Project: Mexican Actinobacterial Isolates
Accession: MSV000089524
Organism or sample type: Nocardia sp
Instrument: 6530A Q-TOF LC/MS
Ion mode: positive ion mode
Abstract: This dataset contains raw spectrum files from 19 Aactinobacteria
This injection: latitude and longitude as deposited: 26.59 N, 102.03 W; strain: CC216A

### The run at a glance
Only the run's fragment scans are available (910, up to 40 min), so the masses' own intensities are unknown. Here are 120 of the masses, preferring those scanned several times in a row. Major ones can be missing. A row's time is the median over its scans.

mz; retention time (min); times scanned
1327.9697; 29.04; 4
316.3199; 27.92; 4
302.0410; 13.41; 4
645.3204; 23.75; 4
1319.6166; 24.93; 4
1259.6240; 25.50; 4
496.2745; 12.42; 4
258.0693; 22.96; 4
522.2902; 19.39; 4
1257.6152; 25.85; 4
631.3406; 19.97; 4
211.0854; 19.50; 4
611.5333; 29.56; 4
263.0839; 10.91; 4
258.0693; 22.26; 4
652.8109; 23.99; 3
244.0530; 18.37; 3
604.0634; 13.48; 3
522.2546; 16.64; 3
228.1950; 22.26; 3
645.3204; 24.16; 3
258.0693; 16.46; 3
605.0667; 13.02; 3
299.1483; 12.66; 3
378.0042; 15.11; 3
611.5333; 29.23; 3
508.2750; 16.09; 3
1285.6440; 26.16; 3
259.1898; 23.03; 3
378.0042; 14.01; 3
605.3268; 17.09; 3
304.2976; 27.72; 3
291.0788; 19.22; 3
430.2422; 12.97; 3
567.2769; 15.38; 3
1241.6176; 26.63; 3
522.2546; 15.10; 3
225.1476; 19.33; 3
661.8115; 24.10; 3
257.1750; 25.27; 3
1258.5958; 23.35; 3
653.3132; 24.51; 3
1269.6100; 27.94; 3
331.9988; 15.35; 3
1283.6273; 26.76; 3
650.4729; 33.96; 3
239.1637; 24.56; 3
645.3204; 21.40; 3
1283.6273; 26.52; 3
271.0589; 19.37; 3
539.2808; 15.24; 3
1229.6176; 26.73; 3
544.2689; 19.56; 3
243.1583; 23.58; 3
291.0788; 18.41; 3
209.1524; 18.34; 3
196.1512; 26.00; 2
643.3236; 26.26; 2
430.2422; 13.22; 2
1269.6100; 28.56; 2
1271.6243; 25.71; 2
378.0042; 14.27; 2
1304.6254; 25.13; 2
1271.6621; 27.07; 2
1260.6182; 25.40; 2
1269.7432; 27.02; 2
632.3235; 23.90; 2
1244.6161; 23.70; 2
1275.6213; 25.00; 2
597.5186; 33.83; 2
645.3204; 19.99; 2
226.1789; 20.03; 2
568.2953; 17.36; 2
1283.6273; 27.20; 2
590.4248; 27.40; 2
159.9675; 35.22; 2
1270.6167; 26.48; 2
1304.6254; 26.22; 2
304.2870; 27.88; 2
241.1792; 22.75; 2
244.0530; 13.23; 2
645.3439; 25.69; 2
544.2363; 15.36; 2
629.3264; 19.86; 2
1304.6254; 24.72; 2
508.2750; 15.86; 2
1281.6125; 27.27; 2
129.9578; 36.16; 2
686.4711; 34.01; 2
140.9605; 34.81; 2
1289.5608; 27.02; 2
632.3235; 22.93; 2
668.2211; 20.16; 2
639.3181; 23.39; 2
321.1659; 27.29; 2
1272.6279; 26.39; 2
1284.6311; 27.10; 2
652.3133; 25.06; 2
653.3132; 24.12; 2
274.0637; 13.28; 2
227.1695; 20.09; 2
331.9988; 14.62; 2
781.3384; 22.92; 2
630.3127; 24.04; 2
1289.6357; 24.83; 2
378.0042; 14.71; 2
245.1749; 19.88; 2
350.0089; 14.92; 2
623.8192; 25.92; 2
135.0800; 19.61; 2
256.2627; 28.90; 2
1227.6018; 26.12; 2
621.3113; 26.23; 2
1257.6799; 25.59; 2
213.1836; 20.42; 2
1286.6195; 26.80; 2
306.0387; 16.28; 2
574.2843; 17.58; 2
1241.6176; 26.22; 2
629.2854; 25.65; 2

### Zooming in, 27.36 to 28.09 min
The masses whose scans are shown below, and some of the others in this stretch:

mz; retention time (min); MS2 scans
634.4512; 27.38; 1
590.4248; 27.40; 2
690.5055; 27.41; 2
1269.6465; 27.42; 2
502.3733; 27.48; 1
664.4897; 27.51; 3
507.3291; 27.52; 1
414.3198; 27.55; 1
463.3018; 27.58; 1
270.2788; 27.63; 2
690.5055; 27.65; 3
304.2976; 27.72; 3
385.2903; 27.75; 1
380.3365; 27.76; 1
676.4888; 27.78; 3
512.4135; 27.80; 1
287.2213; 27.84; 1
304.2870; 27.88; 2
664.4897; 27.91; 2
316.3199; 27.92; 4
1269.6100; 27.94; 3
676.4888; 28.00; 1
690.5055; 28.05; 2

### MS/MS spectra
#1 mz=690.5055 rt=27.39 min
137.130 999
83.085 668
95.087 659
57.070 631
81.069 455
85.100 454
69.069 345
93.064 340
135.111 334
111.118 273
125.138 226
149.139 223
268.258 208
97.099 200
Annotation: Ion formula C37H73NO8P+; adduct and structure open. Confidence 0.97. Likely class: Glycerophospholipids.
Peak formulas, by exact mass: 111.118: C8H15+; 95.087: C7H11+; 85.100: C6H13+; 83.085: C6H11+; 81.069: C6H9+; 69.069: C5H9+; 57.070: C4H9+

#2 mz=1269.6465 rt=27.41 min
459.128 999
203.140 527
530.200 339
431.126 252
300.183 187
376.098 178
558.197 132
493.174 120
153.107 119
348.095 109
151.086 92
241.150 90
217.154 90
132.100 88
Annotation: Ion formula probably C63H89N12O16+. Confidence 0.82.
Structure candidates for C63H88N12O16 [M+H]+, most likely first: Cactinomycin, CCC(C)C1NC(=O)C(NC(=O)c2c3nc4c(C(=O)NC5C(=O)NC(C(C)C)C(=O)N6CCCC6C(=O)N(C)CC(=O)N(C)C(C(C)C)C(=O)OC5C)ccc(C)c4oc-3c(C)c(=O)c2N)C(C)OC(=O)C(C(C)C)N(C)C(=O)CN(C)C(=O)C2CCCN2C1=O, p=18%; CCC(C)C1NC(=O)N2CCCC2C(=O)N(C)CC(=O)N(C)C(C(C)C)C(=O)OC(C)C(NC(=O)c2c3nc4c(C(=O)NC5C(=O)C(C(C)C)NC(=O)C6CCCN6C(=O)N(C)CC(=O)N(C)C(C(C)C)C(=O)OC5C)ccc(C)c4oc-3c(C)c(=O)c2N)C1=O, p=7%; Cc1c2oc3c(C)ccc(C(=O)NC4C(=O)NC(C(C)C)CC(=O)N5CCCC5C(=O)N(C)CC(=O)N(C)C(C(C)C)C(=O)OC4C)c3nc-2c(C(=O)NC2C(=O)NC(C(C)C)C(=O)N3CCCC3C(=O)N(C)CC(=O)N(C)C(C(C)C)C(=O)OC2C)c(N)c1=O, p=7%; CCC(C)C1C(=O)OC(C)C(NC(=O)c2ccc(C)c3oc4c(C)c(=O)c(N)c(C(=O)NC5C(=O)NC(C(C)C)C(=O)N6CCCC6C(=O)N(C)CC(=O)N(C)C(C(C)C)C(=O)OC5C)c-4nc23)C(=O)NC(C(C)C)C(=O)N2CCCC2C(=O)N(C)CC(=O)N1C, p=6%; Actinomycin Pip 1a, Cc1c2oc3c(C)ccc(C(=O)NC4C(O)=NC(C(C)C)C(=O)N5CCCC5C(=O)N(C)CC(=O)N(C)C(C(C)C)C(=O)OC4C)c3nc-2c(C(=O)NC2C(O)=NC(C(C)C)C(=O)N3CCCCC3C(=O)N(C)CC(=O)N(C)C(C(C)C)C(=O)OC2C)c(N)c1=O, p=5%; none of these, p=57%
Peak formulas, by exact mass: 217.154: C10H21N2O3+; 203.140: C9H19N2O3+; 151.086: C8H11N2O+

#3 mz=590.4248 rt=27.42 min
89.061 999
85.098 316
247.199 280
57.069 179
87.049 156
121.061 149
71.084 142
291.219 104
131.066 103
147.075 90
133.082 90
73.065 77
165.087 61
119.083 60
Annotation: Likely CCCCCCCCCc1ccc(OCCOCCOCCOCCOCCOCCOCCOCCO)cc1 (C31H56O9, [M+NH4]+). Confidence 0.70.
Structure candidates for C31H56O9 [M+NH4]+, most likely first: CCCCCCCCCc1ccc(OCCOCCOCCOCCOCCOCCOCCOCCO)cc1, p=70%; none of these, p=30%
Peak formulas, by exact mass: 73.065: C4H9O+; 71.084: C5H11+ (*CCCCC); 57.069: C4H9+ (*CCCC)

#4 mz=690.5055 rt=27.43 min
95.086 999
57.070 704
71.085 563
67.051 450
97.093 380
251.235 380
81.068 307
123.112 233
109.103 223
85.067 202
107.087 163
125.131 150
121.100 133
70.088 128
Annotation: Ion formula C37H73NO8P+; adduct and structure open. Confidence 0.93.
Peak formulas, by exact mass: 251.235: C17H31O+; 125.131: C9H17+; 121.100: C9H13+; 109.103: C8H13+; 107.087: C8H11+; 95.086: C7H11+; 71.085: C5H11+; 57.070: C4H9+

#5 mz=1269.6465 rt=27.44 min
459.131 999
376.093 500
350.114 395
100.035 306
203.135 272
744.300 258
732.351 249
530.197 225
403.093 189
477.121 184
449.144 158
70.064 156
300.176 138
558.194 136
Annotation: Ion formula probably C63H89N12O16+. Confidence 0.58.
Structure candidates for C63H88N12O16 [M+H]+, most likely first: Cactinomycin, CCC(C)C1NC(=O)C(NC(=O)c2c3nc4c(C(=O)NC5C(=O)NC(C(C)C)C(=O)N6CCCC6C(=O)N(C)CC(=O)N(C)C(C(C)C)C(=O)OC5C)ccc(C)c4oc-3c(C)c(=O)c2N)C(C)OC(=O)C(C(C)C)N(C)C(=O)CN(C)C(=O)C2CCCN2C1=O, p=38%; Actinomycin Au7b, Cc1c2oc3c(C)ccc(C(=O)NC4C(O)=NC(C(C)C)C(=O)N5CCCC5C(=O)N(C)CC(=O)N(C)C(C(C)C)C(=O)OC4C)c3nc-2c(C(=O)NC2C(O)=NC(CC(C)C)C(=O)N3CCCC3C(=O)N(C)CC(=O)N(C)C(C(C)C)C(=O)OC2C)c(N)c1=O, p=4%; none of these, p=58%
Peak formulas, by exact mass: 70.064: C4H8N+

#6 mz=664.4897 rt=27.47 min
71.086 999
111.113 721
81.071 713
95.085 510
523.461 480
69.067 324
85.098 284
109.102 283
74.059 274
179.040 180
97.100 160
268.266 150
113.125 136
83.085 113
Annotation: Probably PE 30:0, C35H70NO8P, as [M+H]+. Confidence 0.89.
Peak formulas, by exact mass: 268.266: C17H34NO+; 109.102: C8H13+; 97.100: C7H13+; 95.085: C7H11+; 83.085: C6H11+; 81.071: C6H9+; 74.059: C3H8NO+; 71.086: C5H11+

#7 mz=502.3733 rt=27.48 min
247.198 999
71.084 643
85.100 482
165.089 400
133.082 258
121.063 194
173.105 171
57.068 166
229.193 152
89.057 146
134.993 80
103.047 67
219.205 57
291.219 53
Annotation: Likely formula C27H48O7 ([M+NH4]+, ion C27H52NO7+). A better scan would help confirm this. Confidence 0.83.
Structure candidates for C27H48O7 [M+NH4]+, most likely first: CCCCCCCCCc1ccc(OCCOCCOCCOCCOCCOCCO)cc1, p=38%; CCCCCCC(C)(C)c1ccc(OCCOCCOCCOCCOCCOCCO)cc1, p=5%; CCCCCCCCCc1ccccc1OCCOCCOCCOCCOCCOCCO, p=3%; none of these, p=54%
Peak formulas, by exact mass: 291.219: C15H31O5+; 229.193: C17H25+; 165.089: C10H13O2+; 134.993: C3H3O6+; 121.063: C8H9O+; 85.100: C6H13+; 71.084: C5H11+; 57.068: C4H9+

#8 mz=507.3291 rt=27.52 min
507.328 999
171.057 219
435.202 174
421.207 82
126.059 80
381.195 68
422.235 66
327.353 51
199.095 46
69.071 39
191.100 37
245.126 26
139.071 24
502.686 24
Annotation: Elutes with scan 7, and together they fit one molecule, C27H48O7, as [M+NH4]+ there and [M+Na]+ here. So this ion is probably C27H48NaO7+.

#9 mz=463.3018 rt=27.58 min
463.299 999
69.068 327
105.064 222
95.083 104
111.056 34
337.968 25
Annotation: Ion formula probably C25H44NaO6+. This ion alone may not settle the call. Confidence 0.71.
Peak formulas, by exact mass: 463.299: C25H44NaO6+ precursor; 69.068: C5H9+

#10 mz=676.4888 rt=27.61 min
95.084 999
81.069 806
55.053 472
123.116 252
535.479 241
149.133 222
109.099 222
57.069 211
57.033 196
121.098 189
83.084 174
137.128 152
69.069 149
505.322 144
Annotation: Ion formula C36H71NO8P+; adduct and structure open. Confidence 1.00.
Peak formulas, by exact mass: 535.479: C31H68O4P+ loss of C5H3NO4; 505.322: C26H50O7P+ loss of C10H21NO; 149.133: C11H17+; 123.116: C9H15+; 95.084: C7H11+; 83.084: C6H11+; 81.069: C6H9+; 69.069: C5H9+; 57.069: C4H9+; 57.033: C3H5O+; 55.053: C4H7+

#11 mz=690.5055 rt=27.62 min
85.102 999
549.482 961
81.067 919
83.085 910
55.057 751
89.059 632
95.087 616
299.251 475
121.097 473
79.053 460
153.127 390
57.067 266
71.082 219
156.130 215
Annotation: phosphatidylethanolamine; PE 32:1; C37H72NO8P; [M+H]+. Only the total of carbons and double bonds is known.
Peak formulas, by exact mass: 153.127: C10H17O+; 95.087: C7H11+; 85.102: C6H13+; 83.085: C6H11+; 79.053: C6H7+

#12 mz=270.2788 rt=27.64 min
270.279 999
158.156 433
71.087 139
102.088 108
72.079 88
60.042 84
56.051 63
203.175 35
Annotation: Ion formula C17H36NO+; adduct and structure open. A better scan would help confirm this.

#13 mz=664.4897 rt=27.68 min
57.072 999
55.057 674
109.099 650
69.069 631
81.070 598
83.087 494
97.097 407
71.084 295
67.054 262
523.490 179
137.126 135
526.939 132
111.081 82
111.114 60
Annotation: Ion formula probably C35H71NO8P+. Confidence 0.80. Likely class: Glycerophospholipids.
Peak formulas, by exact mass: 111.081: C7H11O+; 109.099: C8H13+; 83.087: C6H11+; 81.070: C6H9+; 71.084: C5H11+; 69.069: C5H9+; 67.054: C5H7+

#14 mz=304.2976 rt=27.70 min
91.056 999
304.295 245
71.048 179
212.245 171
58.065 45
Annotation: Ion formula C21H38N+; adduct and structure open. A better scan would help confirm this. Much of the strong signal is not assigned to this ion.

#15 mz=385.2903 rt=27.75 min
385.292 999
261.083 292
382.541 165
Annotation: Ion formula probably C20H42NaO5+. This ion alone may not settle the call.

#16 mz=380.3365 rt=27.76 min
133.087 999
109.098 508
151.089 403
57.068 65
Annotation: [M+NH4]+ of C20H42O5; probably 3,6,9,12-Tetraoxatetracosan-1-ol, CCCCCCCCCCCCOCCOCCOCCOCCO or a near isomer. Confidence 0.83.
Peak formulas, by exact mass: 57.068: C4H9+

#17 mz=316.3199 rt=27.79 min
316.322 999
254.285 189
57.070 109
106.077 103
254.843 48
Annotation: Likely formula C19H41NO2 ([M+H]+, ion C19H42NO2+). A better scan would help confirm this. Confidence 0.83.
Structure candidates, most likely first: 2-[2-hydroxyethyl(pentadecyl)amino]ethanol, CCCCCCCCCCCCCCCN(CCO)CCO as [M+H]+, p=21%; FA 19:0, CCCCCCCCCCCCCCCCCCC(=O)O as [M+NH4]+, p=5%; Methyl stearate, CCCCCCCCCCCCCCCCCC(=O)OC as [M+NH4]+, p=4%; none of these, p=70%
Peak formulas, by exact mass: 316.322: C19H42NO2+ precursor; 254.285: C17H36N+ loss of C2H6O2; 57.070: C4H9+

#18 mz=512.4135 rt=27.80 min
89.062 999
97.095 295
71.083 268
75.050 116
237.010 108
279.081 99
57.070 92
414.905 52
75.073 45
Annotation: Ion formula probably C26H58NO8+. A better scan would help confirm this. Much of the strong signal is not assigned to this ion.

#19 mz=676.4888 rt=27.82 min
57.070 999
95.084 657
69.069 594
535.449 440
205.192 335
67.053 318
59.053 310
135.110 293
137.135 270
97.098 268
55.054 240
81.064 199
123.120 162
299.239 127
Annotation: Ion formula probably C36H71NO8P+. Confidence 0.84.
Peak formulas, by exact mass: 535.449: C30H64O5P+ loss of C6H7NO3; 299.239: C21H31O+; 95.084: C7H11+; 69.069: C5H9+; 67.053: C5H7+; 57.070: C4H9+; 55.054: C4H7+

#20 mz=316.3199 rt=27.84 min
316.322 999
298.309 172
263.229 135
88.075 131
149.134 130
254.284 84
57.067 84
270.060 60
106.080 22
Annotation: Ion formula probably C19H42NO2+.

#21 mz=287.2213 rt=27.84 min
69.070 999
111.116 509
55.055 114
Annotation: Likely 2,2,4-Trimethyl-1,3-pentadienol diisobutyrate, CC(C)C(=O)OCC(C)(C)C(OC(=O)C(C)C)C(C)C (C16H30O4, [M+H]+). Confidence 0.85. Likely class: Carboxylic acids and derivatives.
Structure candidates for C16H30O4 [M+H]+, most likely first: 2,2,4-Trimethyl-1,3-pentadienol diisobutyrate, CC(C)C(=O)OCC(C)(C)C(OC(=O)C(C)C)C(C)C, p=85%; none of these, p=15%
Peak formulas, by exact mass: 111.116: C8H15+ loss of C8H16O4; 69.070: C5H9+; 55.055: C4H7+

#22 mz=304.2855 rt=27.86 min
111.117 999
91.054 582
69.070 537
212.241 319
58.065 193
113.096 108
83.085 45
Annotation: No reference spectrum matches. Tentative formulas, best first: C17H38NO3+ 0.64. If C17H38NO3+: fragments: 113.096 C7H13O+, 111.117 C8H15+, 91.054 C7H7+, 83.085 C6H11+, 69.070 C5H9+, 58.065 C3H8N+.

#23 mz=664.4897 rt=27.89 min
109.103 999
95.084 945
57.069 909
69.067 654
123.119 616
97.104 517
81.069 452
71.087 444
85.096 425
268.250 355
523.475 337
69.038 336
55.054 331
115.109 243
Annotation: Lipid: PE 30:0 (C35H70NO8P, [M+H]+). Only the total of carbons and double bonds is known.
Peak formulas, by exact mass: 523.475: C33H63O4+ loss of C2H8NO4P; 109.103: C8H13+; 95.084: C7H11+; 81.069: C6H9+; 71.087: C5H11+; 57.069: C4H9+; 55.054: C4H7+

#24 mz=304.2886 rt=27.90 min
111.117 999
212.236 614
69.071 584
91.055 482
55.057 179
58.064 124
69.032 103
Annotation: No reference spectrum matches. Tentative formulas, best first: C17H38NO3+ 0.27. Low-mass fragments fit 69.071 C5H9+, 58.064 C3H8N+.

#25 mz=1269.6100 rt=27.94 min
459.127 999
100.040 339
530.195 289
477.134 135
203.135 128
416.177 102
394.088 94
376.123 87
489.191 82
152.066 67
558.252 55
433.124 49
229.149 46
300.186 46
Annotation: Ion formula probably C62H85N12O17+. Confidence 0.60. Likely class: Peptidomimetics.
Structure candidates for C62H84N12O17 [M+H]+, most likely first: Actinomycin X2, Cc1c2oc3c(C)ccc(C(=O)NC4C(=O)NC(C(C)C)C(=O)N5CCCC5C(=O)N(C)CC(=O)N(C)C(C(C)C)C(=O)OC4C)c3nc-2c(C(=O)NC2C(=O)NC(C(C)C)C(=O)N3CC(=O)CC3C(=O)N(C)CC(=O)N(C)C(C(C)C)C(=O)OC2C)c(N)c1=O, p=49%; Actinomycin Z4, Cc1c2oc3c(C)ccc(C(=O)NC4C(=O)NC(C(C)C)C(=O)N5C(C)CCC5C(=O)N(C)CC(=O)N(C)C(C(C)C)C(=O)OC4C)c3nc-2c(C(=O)NC2C(=O)NC(C(C)C)C(=O)N3C(C)C(=O)CC3C(=O)N(C)CC(=O)N(C)C(C)C(=O)OC2C)c(N)c1=O, p=7%; RSP 01, Cc1c2oc3c(C)ccc(C(=O)NC4C(=O)NC(C(C)C)C(=O)N5CCCC5C(=O)N(C)CC(=O)N(C)C(C(C)C)C(=O)OC4C)c3nc-2c(C(=O)NC2C(=O)NC(C(C)C)C(=O)N3C(=O)CCC3C(=O)N(C)CC(=O)N(C)C(C(C)C)C(=O)OC2C)c(N)c1=O, p=4%; none of these, p=40%
Peak formulas, by exact mass: 100.040: C4H6NO2+

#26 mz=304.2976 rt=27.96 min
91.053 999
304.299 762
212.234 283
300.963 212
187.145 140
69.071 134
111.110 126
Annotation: Ion formula probably C21H38N+. Confidence 0.69.
Peak formulas, by exact mass: 304.299: C21H38N+ precursor; 91.053: C7H7+; 69.071: C5H9+

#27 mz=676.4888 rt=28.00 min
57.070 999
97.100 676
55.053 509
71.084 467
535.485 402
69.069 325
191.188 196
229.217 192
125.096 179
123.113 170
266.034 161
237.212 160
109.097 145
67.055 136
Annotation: Ion formula probably C36H71NO8P+. A better scan would help confirm this. Confidence 0.80.
Peak formulas, by exact mass: 535.485: C31H68O4P+ loss of C5H3NO4; 229.217: C14H29O2+; 125.096: C8H13O+; 97.100: C7H13+; 71.084: C5H11+; 69.069: C5H9+; 67.055: C5H7+; 57.070: C4H9+; 55.053: C4H7+

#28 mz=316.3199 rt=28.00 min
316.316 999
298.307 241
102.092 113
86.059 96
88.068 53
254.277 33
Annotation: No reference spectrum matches. Tentative formulas, best first: C19H42NO2+ 0.86. The first would be C19H41NO2 as [M+H]+. If C19H42NO2+: fragments: 298.307 C19H40NO+, 102.092 C5H12NO+, 86.059 C4H8NO+. Mass differences fit H2O to 298.307.

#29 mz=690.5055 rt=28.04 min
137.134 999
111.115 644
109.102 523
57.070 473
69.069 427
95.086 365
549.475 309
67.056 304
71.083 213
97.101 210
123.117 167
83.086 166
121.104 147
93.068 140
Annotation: Ion formula C37H73NO8P+; adduct and structure open. Confidence 1.00.
Peak formulas, by exact mass: 137.134: C10H17+; 123.117: C9H15+; 111.115: C8H15+; 109.102: C8H13+; 97.101: C7H13+; 95.086: C7H11+; 93.068: C7H9+; 83.086: C6H11+; 69.069: C5H9+; 57.070: C4H9+

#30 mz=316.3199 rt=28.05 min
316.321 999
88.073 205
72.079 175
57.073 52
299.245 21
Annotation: Ion formula probably C19H42NO2+.

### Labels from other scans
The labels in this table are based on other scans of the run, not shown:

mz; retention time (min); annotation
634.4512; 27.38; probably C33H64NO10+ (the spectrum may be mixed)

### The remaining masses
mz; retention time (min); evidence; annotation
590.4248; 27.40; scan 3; likely CCCCCCCCCc1ccc(OCCOCCOCCOCCOCCOCCOCCOCCO)cc1, C31H56O9 [M+NH4]+, usually a lab contaminant
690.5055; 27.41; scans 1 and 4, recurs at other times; C37H73NO8P+ (perhaps background, or a peak's tail)
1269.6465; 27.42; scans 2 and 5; tentatively C63H89N12O16+
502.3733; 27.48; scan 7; probably C27H48O7 [M+NH4]+
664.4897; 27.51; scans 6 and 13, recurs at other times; likely PE 30:0, C35H70NO8P [M+H]+ (perhaps background, or a peak's tail)
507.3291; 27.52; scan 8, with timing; probably [M+Na]+ of the molecule that gives 502.3733 (C27H48O7)
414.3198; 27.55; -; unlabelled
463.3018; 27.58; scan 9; tentatively C25H44NaO6+
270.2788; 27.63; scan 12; probably C17H36NO+
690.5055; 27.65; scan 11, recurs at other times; PE 32:1, C37H72NO8P [M+H]+ (perhaps background, or a peak's tail)
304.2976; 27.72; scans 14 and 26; probably C21H38N+ (the spectrum may be mixed)
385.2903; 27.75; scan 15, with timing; probably [M+Na]+ of the molecule that gives 380.3365 (likely 3,6,9,12-Tetraoxatetracosan-1-ol or an isomer), usually a lab contaminant
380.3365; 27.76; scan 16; likely 3,6,9,12-Tetraoxatetracosan-1-ol or an isomer, C20H42O5 [M+NH4]+, usually a lab contaminant
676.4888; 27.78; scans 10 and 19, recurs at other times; C36H71NO8P+ (perhaps background, or a peak's tail)
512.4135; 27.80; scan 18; tentatively C26H58NO8+ (the spectrum may be mixed)
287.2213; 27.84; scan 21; likely 2,2,4-Trimethyl-1,3-pentadienol diisobutyrate, C16H30O4 [M+H]+, usually a lab contaminant
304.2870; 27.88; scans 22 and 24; unlabelled
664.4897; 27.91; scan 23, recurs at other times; PE 30:0, C35H70NO8P [M+H]+ (perhaps background, or a peak's tail)
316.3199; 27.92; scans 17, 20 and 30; probably C19H41NO2 [M+H]+
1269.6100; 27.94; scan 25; tentatively C62H85N12O17+
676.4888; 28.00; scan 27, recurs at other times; tentatively C36H71NO8P+ (perhaps background, or a peak's tail)
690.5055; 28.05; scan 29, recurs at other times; C37H73NO8P+ (perhaps background, or a peak's tail)

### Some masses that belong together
- At 27.48 min, 2 masses probably come from one molecule, C27H48O7: 502.3733 [M+NH4]+ and 507.3291 [M+Na]+.
- At 27.76 min, 2 masses probably come from one molecule, likely 3,6,9,12-Tetraoxatetracosan-1-ol or an isomer (C20H42O5), usually a lab contaminant: 380.3365 [M+NH4]+ and 385.2903 [M+Na]+.